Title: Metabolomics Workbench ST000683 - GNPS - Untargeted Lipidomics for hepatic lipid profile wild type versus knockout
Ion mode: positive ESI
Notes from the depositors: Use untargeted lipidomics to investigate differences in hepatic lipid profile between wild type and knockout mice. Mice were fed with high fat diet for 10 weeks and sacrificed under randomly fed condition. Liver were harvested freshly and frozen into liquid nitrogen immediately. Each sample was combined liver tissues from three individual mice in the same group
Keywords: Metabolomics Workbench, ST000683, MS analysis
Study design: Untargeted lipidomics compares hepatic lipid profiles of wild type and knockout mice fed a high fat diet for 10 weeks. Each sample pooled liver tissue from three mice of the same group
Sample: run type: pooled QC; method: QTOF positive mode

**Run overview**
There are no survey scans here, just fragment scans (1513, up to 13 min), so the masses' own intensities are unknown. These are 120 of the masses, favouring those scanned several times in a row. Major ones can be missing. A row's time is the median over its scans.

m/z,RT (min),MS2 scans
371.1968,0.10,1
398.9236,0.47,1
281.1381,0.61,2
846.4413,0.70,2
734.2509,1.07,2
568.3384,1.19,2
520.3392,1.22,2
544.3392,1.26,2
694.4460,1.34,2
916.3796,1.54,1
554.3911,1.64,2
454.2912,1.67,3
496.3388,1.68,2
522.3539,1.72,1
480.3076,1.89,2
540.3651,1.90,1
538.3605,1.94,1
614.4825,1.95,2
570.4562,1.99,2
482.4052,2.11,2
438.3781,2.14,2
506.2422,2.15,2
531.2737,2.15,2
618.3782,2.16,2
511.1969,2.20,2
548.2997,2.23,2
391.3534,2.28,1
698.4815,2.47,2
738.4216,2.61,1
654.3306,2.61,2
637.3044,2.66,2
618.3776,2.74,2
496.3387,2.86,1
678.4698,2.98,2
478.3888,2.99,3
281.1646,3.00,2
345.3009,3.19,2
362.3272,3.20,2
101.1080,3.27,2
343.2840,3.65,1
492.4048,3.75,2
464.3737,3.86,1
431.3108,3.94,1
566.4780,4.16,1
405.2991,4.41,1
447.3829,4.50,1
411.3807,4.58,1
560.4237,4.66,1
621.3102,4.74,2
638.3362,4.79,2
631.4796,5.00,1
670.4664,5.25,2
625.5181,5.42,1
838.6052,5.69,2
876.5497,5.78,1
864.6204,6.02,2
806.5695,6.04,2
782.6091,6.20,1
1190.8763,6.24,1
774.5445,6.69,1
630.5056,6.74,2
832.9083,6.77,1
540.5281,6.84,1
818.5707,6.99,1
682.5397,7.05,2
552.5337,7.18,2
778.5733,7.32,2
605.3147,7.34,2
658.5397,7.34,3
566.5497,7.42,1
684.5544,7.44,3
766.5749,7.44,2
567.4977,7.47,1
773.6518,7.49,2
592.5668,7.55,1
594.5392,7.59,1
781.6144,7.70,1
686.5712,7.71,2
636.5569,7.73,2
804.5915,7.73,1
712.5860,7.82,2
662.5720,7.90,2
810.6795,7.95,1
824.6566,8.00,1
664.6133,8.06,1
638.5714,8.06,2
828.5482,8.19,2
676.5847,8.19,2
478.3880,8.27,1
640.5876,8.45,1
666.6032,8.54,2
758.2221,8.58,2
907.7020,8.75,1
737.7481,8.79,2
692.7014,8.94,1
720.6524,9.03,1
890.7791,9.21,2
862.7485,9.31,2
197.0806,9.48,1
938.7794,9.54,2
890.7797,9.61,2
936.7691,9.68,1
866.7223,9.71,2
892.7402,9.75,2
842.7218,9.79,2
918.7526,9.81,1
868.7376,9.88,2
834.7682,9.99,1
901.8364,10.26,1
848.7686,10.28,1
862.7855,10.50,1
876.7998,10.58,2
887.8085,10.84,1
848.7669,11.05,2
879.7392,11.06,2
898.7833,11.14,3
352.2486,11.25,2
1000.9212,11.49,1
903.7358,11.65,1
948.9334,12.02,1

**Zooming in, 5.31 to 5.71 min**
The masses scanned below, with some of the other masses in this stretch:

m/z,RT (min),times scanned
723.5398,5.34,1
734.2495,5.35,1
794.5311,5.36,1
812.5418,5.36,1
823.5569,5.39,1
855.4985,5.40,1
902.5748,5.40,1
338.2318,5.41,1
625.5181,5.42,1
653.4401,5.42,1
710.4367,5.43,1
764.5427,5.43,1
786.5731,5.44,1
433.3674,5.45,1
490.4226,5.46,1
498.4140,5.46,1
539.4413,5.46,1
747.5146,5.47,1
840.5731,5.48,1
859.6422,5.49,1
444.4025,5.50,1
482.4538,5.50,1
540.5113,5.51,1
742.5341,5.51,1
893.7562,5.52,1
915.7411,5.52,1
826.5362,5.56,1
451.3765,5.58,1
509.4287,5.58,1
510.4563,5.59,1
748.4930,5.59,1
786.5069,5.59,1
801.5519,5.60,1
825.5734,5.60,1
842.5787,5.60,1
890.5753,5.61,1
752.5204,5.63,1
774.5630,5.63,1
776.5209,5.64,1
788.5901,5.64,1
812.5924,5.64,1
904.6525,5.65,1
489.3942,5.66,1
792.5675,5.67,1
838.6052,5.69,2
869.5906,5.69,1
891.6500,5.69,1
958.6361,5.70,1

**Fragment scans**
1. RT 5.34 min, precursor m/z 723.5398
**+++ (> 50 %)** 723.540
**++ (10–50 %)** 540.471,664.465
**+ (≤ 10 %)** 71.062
C39H77N2NaO6P+; most likely C39H77N2O6P as [M+Na]+. No structure assigned. Estimated probability 0.97. Class: Sphingolipids.
Assigned peaks: m/z 664.465 C36H68NNaO6P+ (loss of C3H9N) | m/z 723.540 precursor

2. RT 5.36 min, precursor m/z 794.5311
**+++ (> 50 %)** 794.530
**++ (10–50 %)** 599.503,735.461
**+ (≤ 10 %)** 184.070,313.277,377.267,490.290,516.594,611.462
Probably PC 34:3;O, C42H78NO9P, as [M+Na]+. Estimated probability 0.74.
Assigned peaks: m/z 735.461 C39H69NaO9P+ (loss of C3H9N) | m/z 794.530 precursor

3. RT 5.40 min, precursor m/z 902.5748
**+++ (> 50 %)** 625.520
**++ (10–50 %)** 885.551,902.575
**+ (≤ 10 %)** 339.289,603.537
[M+NH4]+ of PI 38:5, C47H81O13P (rule-based lipid annotation).
Assigned peaks: m/z 339.289 C21H39O3+ | m/z 885.551 C47H82O13P+ (loss of NH3) | m/z 902.575 precursor

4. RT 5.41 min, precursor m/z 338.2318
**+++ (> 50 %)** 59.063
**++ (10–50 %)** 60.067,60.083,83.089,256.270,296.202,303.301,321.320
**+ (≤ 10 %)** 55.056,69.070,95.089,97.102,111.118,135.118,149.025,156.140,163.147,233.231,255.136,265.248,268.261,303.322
By mass alone: 135.118 C10H15+, 111.118 C8H15+, 97.102 C7H13+, 69.070 C5H9+.

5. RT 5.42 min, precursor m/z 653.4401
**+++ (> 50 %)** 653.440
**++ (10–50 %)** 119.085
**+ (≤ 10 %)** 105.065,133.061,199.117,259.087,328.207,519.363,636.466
Ion formula probably C40H61O7+. This ion alone may not settle the call. Estimated probability 0.83.
Assigned peaks: m/z 119.085 C9H11+ | m/z 519.363 C38H47O+ | m/z 653.440 precursor

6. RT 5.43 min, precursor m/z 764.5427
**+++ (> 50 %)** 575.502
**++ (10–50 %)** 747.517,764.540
C40H79NO10P+; most likely C40H75O10P as [M+NH4]+. No structure assigned. Estimated probability 0.98. Class: Glycerophospholipids.
Assigned peaks: m/z 575.502 C37H67O4+ | m/z 747.517 C40H76O10P+ (loss of NH3) | m/z 764.540 precursor

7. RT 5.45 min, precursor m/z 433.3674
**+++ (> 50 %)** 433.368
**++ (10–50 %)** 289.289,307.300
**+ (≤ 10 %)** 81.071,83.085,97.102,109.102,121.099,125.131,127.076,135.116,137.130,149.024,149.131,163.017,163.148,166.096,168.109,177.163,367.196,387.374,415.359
Level 4: C28H49O3+.
Assigned peaks: m/z 81.071 C6H9+ | m/z 83.085 C6H11+ | m/z 97.102 C7H13+ | m/z 109.102 C8H13+ | m/z 127.076 C7H11O2+ | m/z 149.131 C11H17+ | m/z 163.148 C12H19+ | m/z 177.163 C13H21+ | m/z 289.289 C21H37+ | m/z 307.300 C21H39O+ | m/z 415.359 C28H47O2+ (loss of H2O) | m/z 433.368 precursor

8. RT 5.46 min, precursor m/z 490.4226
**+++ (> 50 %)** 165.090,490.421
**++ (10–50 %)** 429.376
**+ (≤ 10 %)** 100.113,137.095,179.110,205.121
The ion is C31H56NO3+. Estimated probability 0.96. Class: Prenol lipids.
Assigned peaks: m/z 165.090 C10H13O2+ | m/z 429.376 C29H49O2+ (loss of C2H7NO) | m/z 490.421 precursor

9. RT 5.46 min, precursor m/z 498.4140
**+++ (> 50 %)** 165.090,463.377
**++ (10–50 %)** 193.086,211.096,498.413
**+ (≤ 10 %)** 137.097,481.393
C29H56NO5+; most likely C29H52O5 as [M+NH4]+. No structure assigned. Estimated probability 0.98.
Assigned peaks: m/z 165.090 C10H13O2+ | m/z 193.086 C11H13O3+ | m/z 211.096 C11H15O4+ | m/z 463.377 C29H51O4+ (loss of H2O + NH3) | m/z 498.413 precursor

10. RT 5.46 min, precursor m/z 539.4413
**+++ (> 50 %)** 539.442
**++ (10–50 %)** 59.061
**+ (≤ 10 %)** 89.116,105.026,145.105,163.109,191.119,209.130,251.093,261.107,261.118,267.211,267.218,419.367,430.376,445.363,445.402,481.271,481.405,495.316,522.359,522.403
The ion is C31H59N2O5+. This ion alone may not settle the call. Estimated probability 0.95.
Assigned peaks: m/z 59.061 C2H7N2+ | m/z 163.109 C6H15N2O3+ | m/z 191.119 C11H15N2O+ | m/z 209.130 C11H17N2O2+ | m/z 251.093 C13H15O5+ | m/z 267.211 C20H27+ | m/z 445.363 C24H49N2O5+ (loss of C7H10) | m/z 539.442 precursor

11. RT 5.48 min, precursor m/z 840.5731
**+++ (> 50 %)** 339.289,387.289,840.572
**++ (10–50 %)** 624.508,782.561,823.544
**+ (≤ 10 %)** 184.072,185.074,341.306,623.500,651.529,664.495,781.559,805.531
C46H83NO10P+; most likely C46H79O10P as [M+NH4]+. No structure assigned. Estimated probability 0.96. Class: Glycerophospholipids.
Assigned peaks: m/z 339.289 C21H39O3+ | m/z 387.289 C25H39O3+ | m/z 823.544 C46H80O10P+ (loss of NH3) | m/z 840.572 precursor

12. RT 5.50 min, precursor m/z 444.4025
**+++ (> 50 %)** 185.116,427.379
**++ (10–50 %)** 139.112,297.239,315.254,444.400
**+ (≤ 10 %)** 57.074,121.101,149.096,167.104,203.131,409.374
C26H54NO4+; most likely C26H50O4 as [M+NH4]+. No structure assigned. Estimated probability 1.00. Class: Fatty Acyls.
Assigned peaks: m/z 121.101 C9H13+ | m/z 139.112 C9H15O+ | m/z 185.116 C10H17O3+ | m/z 315.254 C18H35O4+ | m/z 427.379 C26H51O4+ (loss of NH3)

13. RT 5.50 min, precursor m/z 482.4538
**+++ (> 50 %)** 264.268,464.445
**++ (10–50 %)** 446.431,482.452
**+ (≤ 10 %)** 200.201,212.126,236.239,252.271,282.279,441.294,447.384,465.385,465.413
Cer 18:1;O2/12:0, C30H59NO3, [M+H]+; ceramide by its class-specific fragments.
Assigned peaks: m/z 264.268 C18H34N+ | m/z 282.279 C18H36NO+ | m/z 464.445 C30H58NO2+ (loss of H2O) | m/z 482.452 precursor

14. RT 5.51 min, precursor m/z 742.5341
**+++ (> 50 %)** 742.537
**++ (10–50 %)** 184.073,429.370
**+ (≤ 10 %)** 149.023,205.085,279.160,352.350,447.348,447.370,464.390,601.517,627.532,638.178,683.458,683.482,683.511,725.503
Ion formula probably C41H77NO8P+. Estimated probability 0.74.
Assigned peaks: m/z 149.023 C8H5O3+ | m/z 184.073 C5H15NO4P+ | m/z 205.085 C12H13O3+ | m/z 279.160 C16H23O4+ | m/z 429.370 C29H49O2+ | m/z 447.348 C28H47O4+ | m/z 464.390 C25H55NO4P+ | m/z 601.517 C39H69O4+ | m/z 742.537 precursor

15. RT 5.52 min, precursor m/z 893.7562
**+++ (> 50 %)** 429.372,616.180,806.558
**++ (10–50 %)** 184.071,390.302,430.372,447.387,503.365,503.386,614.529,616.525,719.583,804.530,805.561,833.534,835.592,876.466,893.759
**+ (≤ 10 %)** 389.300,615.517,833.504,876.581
Ion formula probably C58H101O6+. This ion alone may not settle the call.

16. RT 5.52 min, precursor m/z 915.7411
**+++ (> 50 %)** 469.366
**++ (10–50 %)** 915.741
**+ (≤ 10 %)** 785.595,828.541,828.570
C58H100NaO6+; most likely C29H50O3 as [2M+Na]+. No structure assigned. Estimated probability 0.83. Class: Prenol lipids. This ion alone may not settle the call.

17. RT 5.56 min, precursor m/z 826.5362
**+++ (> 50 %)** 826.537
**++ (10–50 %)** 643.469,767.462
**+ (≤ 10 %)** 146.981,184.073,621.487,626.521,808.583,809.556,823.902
C46H78NNaO8P+; most likely C46H78NO8P as [M+Na]+. No structure assigned. Estimated probability 0.98. Class: Glycerophospholipids.
Assigned peaks: m/z 767.462 C43H69NaO8P+ (loss of C3H9N) | m/z 826.537 precursor

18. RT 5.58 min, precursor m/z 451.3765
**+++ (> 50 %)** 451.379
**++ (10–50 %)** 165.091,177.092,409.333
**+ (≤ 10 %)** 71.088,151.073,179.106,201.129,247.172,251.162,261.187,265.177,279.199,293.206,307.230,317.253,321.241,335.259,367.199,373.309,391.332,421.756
Losses from the precursor: C3H6 to 409.333. Ranked ion formulas (unconfirmed): C28H51O4+, score 0.61. Top candidate: [M+H]+ of C28H50O4. Under C28H51O4+: fragment formulas: 409.333 C25H45O4+, 373.309 C25H41O2+, 335.259 C21H35O3+, 321.241 C20H33O3+, 307.230 C19H31O3+, 251.162 C15H23O3+, 201.129 C14H17O+, 179.106 C11H15O2+, 177.092 C11H13O2+, 165.091 C10H13O2+.

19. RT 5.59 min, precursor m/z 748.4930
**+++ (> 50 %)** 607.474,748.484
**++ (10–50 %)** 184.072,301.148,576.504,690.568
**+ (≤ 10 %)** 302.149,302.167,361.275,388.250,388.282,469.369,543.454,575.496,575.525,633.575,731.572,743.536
Formula only (level 4): ion C42H71NO8P+; adduct uncertain.
Assigned peaks: m/z 361.275 C23H37O3+ | m/z 607.474 C40H63O4+ | m/z 748.484 precursor

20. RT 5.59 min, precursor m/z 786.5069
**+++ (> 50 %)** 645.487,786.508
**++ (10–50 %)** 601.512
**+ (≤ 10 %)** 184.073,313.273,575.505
Precursor ion composition C45H73NO8P+; no structure assigned.
Assigned peaks: m/z 184.073 C5H15NO4P+ | m/z 645.487 C43H65O4+ | m/z 786.508 precursor

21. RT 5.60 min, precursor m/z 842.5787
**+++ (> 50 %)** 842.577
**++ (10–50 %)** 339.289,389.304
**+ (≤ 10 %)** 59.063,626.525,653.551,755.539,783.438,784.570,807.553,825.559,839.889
Ion formula probably C50H76N5O6+. This ion alone may not settle the call. Estimated probability 0.83.
Assigned peaks: m/z 339.289 C21H39O3+ | m/z 755.539 C48H71N2O5+ (loss of C2H5N3O) | m/z 784.570 C48H74N5O4+ (loss of C2H2O2) | m/z 825.559 C50H73N4O6+ (loss of NH3) | m/z 842.577 precursor

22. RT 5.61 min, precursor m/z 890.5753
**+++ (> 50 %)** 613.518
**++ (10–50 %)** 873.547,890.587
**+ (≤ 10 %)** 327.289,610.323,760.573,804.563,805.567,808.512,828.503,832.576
Fragments are those of a phosphatidylinositol. Mass fits PI 37:4, C46H81O13P, as [M+NH4]+.
Assigned peaks: m/z 327.289 C20H39O3+ | m/z 613.518 C40H69O4+ | m/z 873.547 C46H82O13P+ (loss of NH3)

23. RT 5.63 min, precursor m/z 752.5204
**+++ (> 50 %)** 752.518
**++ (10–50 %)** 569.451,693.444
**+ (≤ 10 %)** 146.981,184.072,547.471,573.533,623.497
C40H76NNaO8P+; most likely C40H76NO8P as [M+Na]+. No structure assigned. Estimated probability 0.98. Class: Glycerophospholipids.
Assigned peaks: m/z 146.981 C2H5NaO4P+ | m/z 693.444 C37H67NaO8P+ (loss of C3H9N) | m/z 752.518 precursor

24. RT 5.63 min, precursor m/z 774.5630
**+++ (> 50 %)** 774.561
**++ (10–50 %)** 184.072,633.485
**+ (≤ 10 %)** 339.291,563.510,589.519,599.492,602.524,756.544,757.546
Tentatively the lipid PC 34:2;O (C42H80NO9P, [M+H]+). Estimated probability 0.59.
Assigned peaks: m/z 339.291 C21H39O3+ | m/z 589.519 C38H69O4+ | m/z 602.524 C35H73NO4P+ | m/z 633.485 C35H70O7P+ | m/z 774.561 precursor

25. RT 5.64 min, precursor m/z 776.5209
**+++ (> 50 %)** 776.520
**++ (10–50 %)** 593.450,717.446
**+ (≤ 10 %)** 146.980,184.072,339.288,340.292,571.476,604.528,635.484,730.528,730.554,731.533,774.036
Probably PC 36:7, C44H74NO8P, as [M+H]+. Estimated probability 0.81.
Assigned peaks: m/z 184.072 C5H15NO4P+ | m/z 339.288 C21H39O3+ | m/z 717.446 C41H66O8P+ (loss of C3H9N) | m/z 776.520 precursor

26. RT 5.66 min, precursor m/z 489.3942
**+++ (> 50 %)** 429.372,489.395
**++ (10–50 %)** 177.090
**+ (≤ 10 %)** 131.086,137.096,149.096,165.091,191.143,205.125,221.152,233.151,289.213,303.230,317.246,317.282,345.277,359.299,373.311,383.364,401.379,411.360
The ion is C31H53O4+. Estimated probability 0.98.
Assigned peaks: m/z 131.086 C10H11+ | m/z 149.096 C10H13O+ | m/z 165.091 C10H13O2+ | m/z 177.090 C11H13O2+ | m/z 191.143 C13H19O+ | m/z 373.311 C25H41O2+ | m/z 429.372 C29H49O2+ (loss of C2H4O2) | m/z 489.395 precursor

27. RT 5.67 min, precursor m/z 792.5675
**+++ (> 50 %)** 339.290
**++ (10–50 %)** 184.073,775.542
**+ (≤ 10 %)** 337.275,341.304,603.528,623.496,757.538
Ion formula probably C42H83NO10P+. This scan alone may not settle the call. Estimated probability 0.71.
Assigned peaks: m/z 184.073 C5H15NO4P+ | m/z 339.290 C21H39O3+ | m/z 757.538 C42H78O9P+ (loss of H2O + NH3)

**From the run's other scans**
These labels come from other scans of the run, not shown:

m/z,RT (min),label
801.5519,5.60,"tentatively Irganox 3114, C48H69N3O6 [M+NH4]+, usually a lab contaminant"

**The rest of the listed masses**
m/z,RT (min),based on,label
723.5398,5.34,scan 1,probably C39H77N2O6P [M+Na]+
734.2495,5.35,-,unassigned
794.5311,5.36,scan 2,"likely PC 34:3;O, C42H78NO9P [M+Na]+"
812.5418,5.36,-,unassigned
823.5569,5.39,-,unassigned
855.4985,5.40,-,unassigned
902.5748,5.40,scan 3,"PI 38:5, C47H81O13P [M+NH4]+"
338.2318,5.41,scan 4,unassigned
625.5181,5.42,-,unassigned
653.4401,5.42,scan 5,tentatively C40H61O7+
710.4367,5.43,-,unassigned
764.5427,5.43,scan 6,probably C40H75O10P [M+NH4]+
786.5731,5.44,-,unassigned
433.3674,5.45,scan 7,C28H49O3+
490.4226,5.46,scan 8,C31H56NO3+
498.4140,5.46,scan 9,probably C29H52O5 [M+NH4]+
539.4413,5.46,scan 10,probably C31H59N2O5+
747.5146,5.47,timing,probably [M+H]+ of the molecule that gives 764.5427 (C40H75O10P)
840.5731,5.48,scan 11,probably C46H79O10P [M+NH4]+
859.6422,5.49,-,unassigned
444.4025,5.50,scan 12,probably C26H50O4 [M+NH4]+
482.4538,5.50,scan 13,"Cer 18:1;O2/12:0, C30H59NO3 [M+H]+"
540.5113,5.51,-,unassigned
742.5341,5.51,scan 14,tentatively C41H77NO8P+
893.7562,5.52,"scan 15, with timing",probably [2M+H]+ of the molecule that gives 915.7411 (C29H50O3)
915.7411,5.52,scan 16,probably C29H50O3 [2M+Na]+
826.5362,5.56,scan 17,probably C46H78NO8P [M+Na]+
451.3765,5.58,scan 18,unassigned
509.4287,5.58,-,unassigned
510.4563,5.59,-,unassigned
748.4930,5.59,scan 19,C42H71NO8P+
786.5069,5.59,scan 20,C45H73NO8P+
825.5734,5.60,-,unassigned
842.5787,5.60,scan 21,tentatively C50H76N5O6+
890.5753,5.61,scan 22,"PI 37:4, C46H81O13P [M+NH4]+"
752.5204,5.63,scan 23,probably C40H76NO8P [M+Na]+
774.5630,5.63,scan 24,"tentatively PC 34:2;O, C42H80NO9P [M+H]+"
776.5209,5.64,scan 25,"likely PC 36:7, C44H74NO8P [M+H]+"
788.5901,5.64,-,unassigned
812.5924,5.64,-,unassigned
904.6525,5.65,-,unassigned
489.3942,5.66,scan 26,C31H53O4+
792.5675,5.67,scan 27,tentatively C42H83NO10P+
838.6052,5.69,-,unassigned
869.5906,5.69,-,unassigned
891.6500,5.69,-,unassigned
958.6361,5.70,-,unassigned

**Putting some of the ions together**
- At 5.43 min, 2 masses probably come from one molecule, C40H75O10P: 764.5427 [M+NH4]+ and 747.5146 [M+H]+.
- At 5.52 min, 2 masses probably come from one molecule, C29H50O3: 915.7411 [2M+Na]+ and 893.7562 [2M+H]+.